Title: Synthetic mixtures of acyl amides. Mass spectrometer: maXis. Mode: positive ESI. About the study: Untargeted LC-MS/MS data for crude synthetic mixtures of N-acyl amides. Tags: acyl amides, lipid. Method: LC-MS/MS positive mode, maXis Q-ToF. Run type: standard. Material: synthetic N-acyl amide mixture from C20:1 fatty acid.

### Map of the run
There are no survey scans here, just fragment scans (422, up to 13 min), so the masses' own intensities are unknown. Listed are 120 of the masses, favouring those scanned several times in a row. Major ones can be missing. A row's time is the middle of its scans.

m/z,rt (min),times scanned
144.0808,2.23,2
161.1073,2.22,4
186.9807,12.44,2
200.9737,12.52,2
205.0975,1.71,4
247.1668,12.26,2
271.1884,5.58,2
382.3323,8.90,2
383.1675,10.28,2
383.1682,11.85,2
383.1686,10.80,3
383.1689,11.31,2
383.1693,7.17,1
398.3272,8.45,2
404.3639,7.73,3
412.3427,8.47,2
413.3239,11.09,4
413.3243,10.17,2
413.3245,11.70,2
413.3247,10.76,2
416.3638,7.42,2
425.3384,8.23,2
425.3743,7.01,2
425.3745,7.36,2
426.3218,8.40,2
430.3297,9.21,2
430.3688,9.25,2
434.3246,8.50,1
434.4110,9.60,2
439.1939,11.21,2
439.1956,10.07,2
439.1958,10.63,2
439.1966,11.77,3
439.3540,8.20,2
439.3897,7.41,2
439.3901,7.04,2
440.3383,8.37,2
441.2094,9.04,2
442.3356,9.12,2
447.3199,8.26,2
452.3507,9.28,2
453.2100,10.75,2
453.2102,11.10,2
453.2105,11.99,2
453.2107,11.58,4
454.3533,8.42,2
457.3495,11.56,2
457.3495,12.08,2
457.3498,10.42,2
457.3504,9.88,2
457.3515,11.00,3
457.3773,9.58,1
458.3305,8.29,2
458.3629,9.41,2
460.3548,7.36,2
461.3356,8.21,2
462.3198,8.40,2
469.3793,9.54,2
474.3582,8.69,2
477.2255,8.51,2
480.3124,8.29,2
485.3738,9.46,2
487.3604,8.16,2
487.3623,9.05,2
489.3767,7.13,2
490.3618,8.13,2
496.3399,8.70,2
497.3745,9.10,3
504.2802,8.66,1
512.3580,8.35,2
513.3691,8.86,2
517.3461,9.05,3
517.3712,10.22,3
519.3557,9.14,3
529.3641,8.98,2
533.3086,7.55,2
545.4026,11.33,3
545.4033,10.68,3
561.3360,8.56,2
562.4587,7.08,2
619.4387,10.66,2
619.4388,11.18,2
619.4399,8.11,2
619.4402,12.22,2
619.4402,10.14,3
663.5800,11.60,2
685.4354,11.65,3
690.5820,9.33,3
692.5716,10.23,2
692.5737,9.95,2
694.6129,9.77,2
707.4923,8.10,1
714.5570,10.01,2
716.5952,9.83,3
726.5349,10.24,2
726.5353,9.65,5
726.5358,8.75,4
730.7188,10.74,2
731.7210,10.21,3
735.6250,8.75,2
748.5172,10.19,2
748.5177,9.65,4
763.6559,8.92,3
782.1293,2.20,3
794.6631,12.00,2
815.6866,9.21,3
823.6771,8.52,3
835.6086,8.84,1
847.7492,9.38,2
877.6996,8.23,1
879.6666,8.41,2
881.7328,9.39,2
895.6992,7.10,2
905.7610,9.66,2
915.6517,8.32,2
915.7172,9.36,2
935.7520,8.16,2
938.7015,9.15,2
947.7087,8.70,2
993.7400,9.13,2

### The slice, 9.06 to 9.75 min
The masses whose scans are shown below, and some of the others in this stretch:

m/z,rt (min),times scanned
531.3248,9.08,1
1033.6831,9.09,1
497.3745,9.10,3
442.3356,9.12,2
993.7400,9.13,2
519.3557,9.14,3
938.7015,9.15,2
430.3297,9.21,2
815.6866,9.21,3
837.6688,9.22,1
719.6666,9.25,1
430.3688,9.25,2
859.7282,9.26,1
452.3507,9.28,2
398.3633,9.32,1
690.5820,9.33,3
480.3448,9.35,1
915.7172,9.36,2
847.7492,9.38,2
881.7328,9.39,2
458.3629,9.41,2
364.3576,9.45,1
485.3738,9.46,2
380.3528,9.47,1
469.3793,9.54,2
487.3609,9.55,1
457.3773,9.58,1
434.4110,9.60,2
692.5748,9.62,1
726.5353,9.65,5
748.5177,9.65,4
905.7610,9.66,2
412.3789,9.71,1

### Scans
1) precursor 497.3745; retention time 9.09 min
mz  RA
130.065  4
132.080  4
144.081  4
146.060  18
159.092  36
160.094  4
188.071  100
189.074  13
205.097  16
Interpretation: The ion is C31H49N2O3+. Confidence 1.00. Likely class: Carboxylic acids and derivatives.
Assigned peaks: m/z 132.080 C9H10N+ | m/z 146.060 C9H8NO+ | m/z 159.092 C10H11N2+ | m/z 188.071 C11H10NO2+ | m/z 205.097 C11H13N2O2+

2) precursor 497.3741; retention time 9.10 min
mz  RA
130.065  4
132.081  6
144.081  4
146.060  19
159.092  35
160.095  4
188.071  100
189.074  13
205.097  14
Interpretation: The ion is C31H49N2O3+. Confidence 1.00.
Assigned peaks: m/z 130.065 C9H8N+ | m/z 132.081 C9H10N+ | m/z 146.060 C9H8NO+ | m/z 159.092 C10H11N2+ | m/z 188.071 C11H10NO2+ | m/z 205.097 C11H13N2O2+

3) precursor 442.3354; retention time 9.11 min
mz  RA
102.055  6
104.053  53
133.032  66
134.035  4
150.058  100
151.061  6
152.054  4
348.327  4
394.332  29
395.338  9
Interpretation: FA 20:1 amide of methionine, C25H47NO3S, [M+H]+ (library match).
Assigned peaks: m/z 102.055 C4H8NO2+ | m/z 104.053 C4H10NS+ | m/z 133.032 C5H9O2S+ | m/z 150.058 C5H12NO2S+ | m/z 348.327 C23H42NO+ (loss of C2H6O2S) | m/z 394.332 C24H44NO3+ (loss of CH4S)

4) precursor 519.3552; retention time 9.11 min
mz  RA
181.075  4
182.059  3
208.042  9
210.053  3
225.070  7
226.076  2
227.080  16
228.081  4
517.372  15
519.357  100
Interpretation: The ion is C31H48N2NaO3+. This ion alone may not settle the call.

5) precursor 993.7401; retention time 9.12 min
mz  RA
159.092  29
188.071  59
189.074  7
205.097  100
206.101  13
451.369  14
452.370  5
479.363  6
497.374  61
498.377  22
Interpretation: Tentative composition C62H97N4O6+. This ion alone may not settle the call. Confidence 0.61.
Assigned peaks: m/z 159.092 C10H11N2+ | m/z 188.071 C11H10NO2+ | m/z 205.097 C11H13N2O2+ | m/z 451.369 C30H47N2O+ | m/z 479.363 C31H47N2O2+ | m/z 497.374 C31H49N2O3+

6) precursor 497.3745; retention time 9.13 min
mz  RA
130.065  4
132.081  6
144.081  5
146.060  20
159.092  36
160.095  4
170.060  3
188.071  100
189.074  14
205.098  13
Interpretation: The ion is C31H49N2O3+. Confidence 1.00. Likely class: Carboxylic acids and derivatives.
Assigned peaks: m/z 130.065 C9H8N+ | m/z 132.081 C9H10N+ | m/z 144.081 C10H10N+ | m/z 146.060 C9H8NO+ | m/z 159.092 C10H11N2+ | m/z 188.071 C11H10NO2+ | m/z 205.098 C11H13N2O2+

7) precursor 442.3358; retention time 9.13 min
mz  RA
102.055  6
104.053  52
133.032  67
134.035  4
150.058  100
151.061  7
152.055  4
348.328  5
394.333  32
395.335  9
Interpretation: [M+H]+ of FA 20:1 amide of methionine, C25H47NO3S; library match, given at the level the spectrum supports. Belongs to N-acyl amide.
Assigned peaks: m/z 102.055 C4H8NO2+ | m/z 104.053 C4H10NS+ | m/z 133.032 C5H9O2S+ | m/z 150.058 C5H12NO2S+ | m/z 394.333 C24H44NO3+ (loss of CH4S)

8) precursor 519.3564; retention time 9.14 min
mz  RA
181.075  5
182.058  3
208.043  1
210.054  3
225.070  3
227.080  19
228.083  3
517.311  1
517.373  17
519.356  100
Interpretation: The ion is C31H48N2NaO3+. This ion alone may not settle the call.

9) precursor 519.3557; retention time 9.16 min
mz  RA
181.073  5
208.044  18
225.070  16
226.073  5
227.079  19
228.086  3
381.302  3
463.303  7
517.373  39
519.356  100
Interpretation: The ion is C31H48N2NaO3+. This ion alone may not settle the call.

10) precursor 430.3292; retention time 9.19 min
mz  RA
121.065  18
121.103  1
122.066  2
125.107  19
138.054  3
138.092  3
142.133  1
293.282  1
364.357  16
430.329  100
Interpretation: Tentative composition C25H45NNaO3+. This ion alone may not settle the call.

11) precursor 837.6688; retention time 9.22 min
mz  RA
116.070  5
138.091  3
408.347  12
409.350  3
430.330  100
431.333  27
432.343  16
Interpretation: Tentative composition C50H90N2NaO6+. This ion alone may not settle the call. Confidence 0.58.
Assigned peaks: m/z 116.070 C5H10NO2+ | m/z 408.347 C25H46NO3+ | m/z 430.330 C25H45NNaO3+

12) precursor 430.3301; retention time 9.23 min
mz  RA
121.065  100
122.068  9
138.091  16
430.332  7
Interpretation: A weak lead: FA 22:2 amide of alanine, C25H45NO3, [M+Na]+. This ion alone may not settle the call. Confidence 0.60.
Assigned peaks: m/z 121.065 C8H9O+ | m/z 138.091 C8H12NO+ | m/z 430.332 precursor

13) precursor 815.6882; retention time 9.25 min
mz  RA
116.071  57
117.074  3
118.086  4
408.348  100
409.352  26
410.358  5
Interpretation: Comes out with scan 12, and together they fit one molecule, C25H45NO3, as [M+Na]+ there and [2M+H]+ here. That would make the ion C50H91N2O6+.
Assigned peaks: m/z 116.071 C5H10NO2+ | m/z 408.348 C25H46NO3+

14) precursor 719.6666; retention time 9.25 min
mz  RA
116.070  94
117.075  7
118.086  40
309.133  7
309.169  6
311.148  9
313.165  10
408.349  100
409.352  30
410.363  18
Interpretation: Ranked ion formulas (unconfirmed): C45H87N2O4+ 0.62. Under C45H87N2O4+: fragments: 410.363 C25H48NO3+, 408.349 C25H46NO3+, 118.086 C5H12NO2+, 116.070 C5H10NO2+. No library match.

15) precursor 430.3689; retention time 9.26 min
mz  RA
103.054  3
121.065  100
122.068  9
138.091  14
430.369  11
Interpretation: The ion is C28H48NO2+. Confidence 0.97. Likely class: Phenols.
Assigned peaks: m/z 121.065 C8H9O+ | m/z 138.091 C8H12NO+ | m/z 430.369 precursor

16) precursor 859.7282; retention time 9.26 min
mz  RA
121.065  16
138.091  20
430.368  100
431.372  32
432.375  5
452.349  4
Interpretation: Tentative composition C56H95N2O4+. This ion alone may not settle the call. Confidence 0.60.
Assigned peaks: m/z 121.065 C8H9O+ | m/z 138.091 C8H12NO+ | m/z 430.368 C28H48NO2+

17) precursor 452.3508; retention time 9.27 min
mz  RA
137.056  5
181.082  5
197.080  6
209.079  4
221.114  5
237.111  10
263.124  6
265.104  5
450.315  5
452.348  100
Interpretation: The ion is C28H47NNaO2+. This ion alone may not settle the call.

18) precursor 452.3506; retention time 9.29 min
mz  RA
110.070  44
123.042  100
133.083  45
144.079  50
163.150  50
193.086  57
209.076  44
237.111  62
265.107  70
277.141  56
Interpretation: The ion is C28H47NNaO2+. This ion alone may not settle the call.

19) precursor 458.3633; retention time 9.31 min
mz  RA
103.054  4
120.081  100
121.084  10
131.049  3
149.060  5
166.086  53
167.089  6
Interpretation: The ion is C29H48NO3+. Confidence 0.99. Likely class: Carboxylic acids and derivatives.
Assigned peaks: m/z 120.081 C8H10N+ | m/z 149.060 C9H9O2+ | m/z 166.086 C9H12NO2+

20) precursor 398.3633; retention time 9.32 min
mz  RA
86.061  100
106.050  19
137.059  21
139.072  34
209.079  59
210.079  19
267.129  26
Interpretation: Tentative composition C24H48NO3+. Confidence 0.90.
Chance of each structure for C24H47NO3 [M+H]+: octadecyl 4-acetamidobutanoate, CCCCCCCCCCCCCCCCCCOC(=O)CCCNC(C)=O: 0.08 | GABA-C20:0, CCCCCCCCCCCCCCCCCCCC(=O)NCCCC(=O)O (in silico): 0.04 | other: 0.88
Assigned peaks: m/z 86.061 C4H8NO+ | m/z 106.050 C3H8NO3+ | m/z 137.059 C8H9O2+

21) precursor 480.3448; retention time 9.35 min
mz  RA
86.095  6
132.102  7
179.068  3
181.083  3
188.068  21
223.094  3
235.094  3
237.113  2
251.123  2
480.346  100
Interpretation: A weak lead: FA 20:1 amide of phenylalanine, C29H47NO3, [M+Na]+. This ion alone may not settle the call. Confidence 0.61.
Assigned peaks: m/z 132.102 C6H14NO2+ | m/z 179.068 C8H12NaO3+ | m/z 181.083 C8H14NaO3+ | m/z 188.068 C9H11NNaO2+ | m/z 237.113 C14H16NNaO+• | m/z 480.346 precursor

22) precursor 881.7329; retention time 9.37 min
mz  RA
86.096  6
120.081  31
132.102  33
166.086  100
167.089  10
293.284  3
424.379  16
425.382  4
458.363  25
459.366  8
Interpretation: Low-mass fragments fit 166.086 C9H12NO2+, 132.102 C6H14NO2+, 120.081 C8H10N+, 86.096 C5H12N+. No confident formula. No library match.

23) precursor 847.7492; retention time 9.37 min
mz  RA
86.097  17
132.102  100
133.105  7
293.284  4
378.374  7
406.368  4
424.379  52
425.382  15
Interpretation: Tentative composition C52H99N2O6+. This ion alone may not settle the call. Confidence 0.52.
Assigned peaks: m/z 86.097 C5H12N+ | m/z 132.102 C6H14NO2+ | m/z 293.284 C20H37O+ | m/z 378.374 C25H48NO+ | m/z 406.368 C26H48NO2+ | m/z 424.379 C26H50NO3+

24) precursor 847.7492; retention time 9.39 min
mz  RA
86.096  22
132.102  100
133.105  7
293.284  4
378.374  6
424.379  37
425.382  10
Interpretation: Low-mass fragments fit 132.102 C6H14NO2+, 86.096 C5H12N+. No confident formula. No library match.

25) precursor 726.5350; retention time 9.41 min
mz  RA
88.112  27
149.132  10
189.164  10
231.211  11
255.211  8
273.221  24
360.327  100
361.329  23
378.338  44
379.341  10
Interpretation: Low-mass fragments fit 88.112 C5H14N+. No confident formula. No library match.

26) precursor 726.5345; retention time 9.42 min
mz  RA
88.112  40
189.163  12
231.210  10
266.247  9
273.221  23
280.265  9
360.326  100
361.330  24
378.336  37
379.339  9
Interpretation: Low-mass fragments fit 88.112 C5H14N+. No confident formula. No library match.

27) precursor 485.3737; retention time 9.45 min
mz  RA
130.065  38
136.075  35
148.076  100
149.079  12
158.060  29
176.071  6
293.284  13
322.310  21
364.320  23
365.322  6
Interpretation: Tentative composition C30H49N2O3+. This scan alone may not settle the call. Confidence 0.58.
Chance of each structure for C30H48N2O3 [M+H]+: 3-(1H-indol-3-yl)-2-(nonadecanoylamino)propanoic acid, CCCCCCCCCCCCCCCCCCC(=O)NC(Cc1c[nH]c2ccccc12)C(=O)O (in silico): 0.11 | other: 0.89
Assigned peaks: m/z 130.065 C9H8N+ | m/z 136.075 C8H10NO+ | m/z 148.076 C9H10NO+ | m/z 158.060 C10H8NO+ | m/z 176.071 C10H10NO2+ | m/z 293.284 C20H37O+ | m/z 322.310 C21H40NO+ | m/z 364.320 C23H42NO2+

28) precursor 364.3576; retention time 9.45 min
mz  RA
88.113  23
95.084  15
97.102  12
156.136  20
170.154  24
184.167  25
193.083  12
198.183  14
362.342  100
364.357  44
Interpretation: The ion is C24H46NO+.

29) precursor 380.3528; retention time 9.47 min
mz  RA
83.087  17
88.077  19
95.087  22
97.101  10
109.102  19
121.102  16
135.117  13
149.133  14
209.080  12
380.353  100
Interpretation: The ion is C24H46NO2+.

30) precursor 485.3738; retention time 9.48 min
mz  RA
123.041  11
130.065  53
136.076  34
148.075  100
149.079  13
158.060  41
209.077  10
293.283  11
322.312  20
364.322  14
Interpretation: Tentative composition C30H49N2O3+. This scan alone may not settle the call. Confidence 0.51.
Assigned peaks: m/z 130.065 C9H8N+ | m/z 136.076 C8H10NO+ | m/z 148.075 C9H10NO+ | m/z 158.060 C10H8NO+ | m/z 293.283 C20H37O+

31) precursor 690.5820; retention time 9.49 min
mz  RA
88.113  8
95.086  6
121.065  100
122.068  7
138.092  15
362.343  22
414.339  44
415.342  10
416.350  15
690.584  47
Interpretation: Low-mass fragments fit 138.092 C8H12NO+, 121.065 C8H9O+, 95.086 C7H11+. No confident formula. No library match.

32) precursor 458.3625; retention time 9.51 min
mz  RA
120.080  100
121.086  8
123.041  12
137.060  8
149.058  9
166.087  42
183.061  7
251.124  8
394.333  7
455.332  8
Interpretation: Appears at about the same time as scan 21, and the two masses fit one molecule, C29H47NO3, as [M+Na]+ there and [M+H]+ here. A weak lead: FA 20:1 amide of phenylalanine, C29H47NO3, [M+H]+. Confidence 0.62.
Assigned peaks: m/z 120.080 C8H10N+ | m/z 137.060 C8H9O2+ | m/z 166.087 C9H12NO2+ | m/z 394.333 C24H44NO3+ (loss of C5H4)

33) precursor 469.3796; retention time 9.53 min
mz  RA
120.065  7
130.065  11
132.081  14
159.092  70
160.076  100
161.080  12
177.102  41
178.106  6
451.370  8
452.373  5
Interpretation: C30H49N2O2+; most likely C30H48N2O2 as [M+H]+. No structure assigned. Confidence 0.98. Likely class: Indoles and derivatives.
Assigned peaks: m/z 130.065 C9H8N+ | m/z 132.081 C9H10N+ | m/z 159.092 C10H11N2+ | m/z 160.076 C10H10NO+ | m/z 177.102 C10H13N2O+ | m/z 451.370 C30H47N2O+ (loss of H2O)

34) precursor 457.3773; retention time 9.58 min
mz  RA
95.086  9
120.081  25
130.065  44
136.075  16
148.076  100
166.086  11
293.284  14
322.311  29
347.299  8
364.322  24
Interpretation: Low-mass fragments fit 166.086 C9H12NO2+, 136.075 C8H10NO+, 120.081 C8H10N+. No confident formula. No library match.

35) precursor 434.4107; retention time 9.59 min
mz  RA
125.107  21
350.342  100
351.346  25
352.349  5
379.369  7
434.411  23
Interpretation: The ion is C27H52N3O+. Confidence 0.91.
Assigned peaks: m/z 125.107 C7H13N2+ | m/z 350.342 C23H44NO+ (loss of C4H8N2) | m/z 379.369 C24H47N2O+ (loss of C3H5N) | m/z 434.411 precursor

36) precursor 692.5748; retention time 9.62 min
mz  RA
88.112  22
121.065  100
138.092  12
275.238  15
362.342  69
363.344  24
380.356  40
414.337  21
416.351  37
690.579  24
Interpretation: Low-mass fragments fit 138.092 C8H12NO+, 121.065 C8H9O+, 88.112 C5H14N+. No confident formula. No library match.

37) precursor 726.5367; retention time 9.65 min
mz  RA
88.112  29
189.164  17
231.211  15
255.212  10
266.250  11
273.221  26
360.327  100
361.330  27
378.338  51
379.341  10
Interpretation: Low-mass fragments fit 88.112 C5H14N+. No confident formula. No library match.

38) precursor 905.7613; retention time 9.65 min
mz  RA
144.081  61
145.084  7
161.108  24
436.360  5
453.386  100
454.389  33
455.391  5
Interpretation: Tentative composition C60H97N4O2+. This ion alone may not settle the call.

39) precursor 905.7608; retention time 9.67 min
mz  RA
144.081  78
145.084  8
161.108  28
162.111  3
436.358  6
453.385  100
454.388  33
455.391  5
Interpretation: A weak lead: FA 20:1 amide of tryptamine, C30H48N2O, [2M+H]+. This ion alone may not settle the call. Confidence 0.58.
Assigned peaks: m/z 144.081 C10H10N+ | m/z 161.108 C10H13N2+ | m/z 436.358 C30H46NO+ | m/z 453.385 C30H49N2O+

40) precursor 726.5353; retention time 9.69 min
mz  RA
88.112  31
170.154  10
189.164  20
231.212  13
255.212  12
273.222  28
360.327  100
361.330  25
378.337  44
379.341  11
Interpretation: Low-mass fragments fit 170.154 C10H20NO+, 88.112 C5H14N+. No confident formula. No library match.

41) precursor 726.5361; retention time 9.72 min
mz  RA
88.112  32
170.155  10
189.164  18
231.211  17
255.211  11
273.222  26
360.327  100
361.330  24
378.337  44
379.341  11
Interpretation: Low-mass fragments fit 88.112 C5H14N+. No confident formula. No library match.

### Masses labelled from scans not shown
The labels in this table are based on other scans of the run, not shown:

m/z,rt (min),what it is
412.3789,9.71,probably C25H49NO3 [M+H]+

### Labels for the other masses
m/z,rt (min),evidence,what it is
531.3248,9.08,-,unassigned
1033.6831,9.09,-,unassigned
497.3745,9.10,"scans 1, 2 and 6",C31H49N2O3+
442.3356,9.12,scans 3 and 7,"putatively FA 20:1 amide of methionine, C25H47NO3S [M+H]+"
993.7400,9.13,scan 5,tentatively C62H97N4O6+
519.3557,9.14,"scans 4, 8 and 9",probably C31H48N2NaO3+
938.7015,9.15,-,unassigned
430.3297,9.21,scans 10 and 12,"tentatively FA 22:2 amide of alanine, C25H45NO3 [M+Na]+"
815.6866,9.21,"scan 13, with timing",probably [2M+H]+ of the molecule that gives 430.3297 (tentatively FA 22:2 amide of alanine)
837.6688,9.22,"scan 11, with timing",probably [2M+Na]+ of the molecule that gives 430.3297 (tentatively FA 22:2 amide of alanine)
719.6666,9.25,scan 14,unassigned
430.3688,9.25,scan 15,C28H48NO2+
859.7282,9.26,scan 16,tentatively C56H95N2O4+
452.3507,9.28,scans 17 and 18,probably C28H47NNaO2+
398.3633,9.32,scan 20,tentatively C24H48NO3+
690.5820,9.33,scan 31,unassigned
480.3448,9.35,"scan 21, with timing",probably [M+Na]+ of the molecule that gives 458.3629 (tentatively FA 20:1 amide of phenylalanine)
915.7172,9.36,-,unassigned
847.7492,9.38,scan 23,tentatively C52H99N2O6+
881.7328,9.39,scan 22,unassigned
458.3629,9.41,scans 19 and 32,"tentatively FA 20:1 amide of phenylalanine, C29H47NO3 [M+H]+"
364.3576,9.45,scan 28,probably C24H46NO+
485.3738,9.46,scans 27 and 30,tentatively C30H49N2O3+
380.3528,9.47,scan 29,probably C24H46NO2+
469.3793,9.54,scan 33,probably C30H48N2O2 [M+H]+
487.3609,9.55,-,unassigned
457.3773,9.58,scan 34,unassigned
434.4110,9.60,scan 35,C27H52N3O+
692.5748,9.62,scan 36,unassigned
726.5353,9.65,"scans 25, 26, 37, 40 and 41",unassigned
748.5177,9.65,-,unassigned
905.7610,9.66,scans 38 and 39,"tentatively FA 20:1 amide of tryptamine, C30H48N2O [2M+H]+"

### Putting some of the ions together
- At 9.21 min, 3 masses probably come from one molecule, tentatively FA 22:2 amide of alanine (C25H45NO3): 430.3297 [M+Na]+, 815.6866 [2M+H]+ and 837.6688 [2M+Na]+.
- At 9.41 min, 2 masses probably come from one molecule, tentatively FA 20:1 amide of phenylalanine (C29H47NO3): 458.3629 [M+H]+ and 480.3448 [M+Na]+.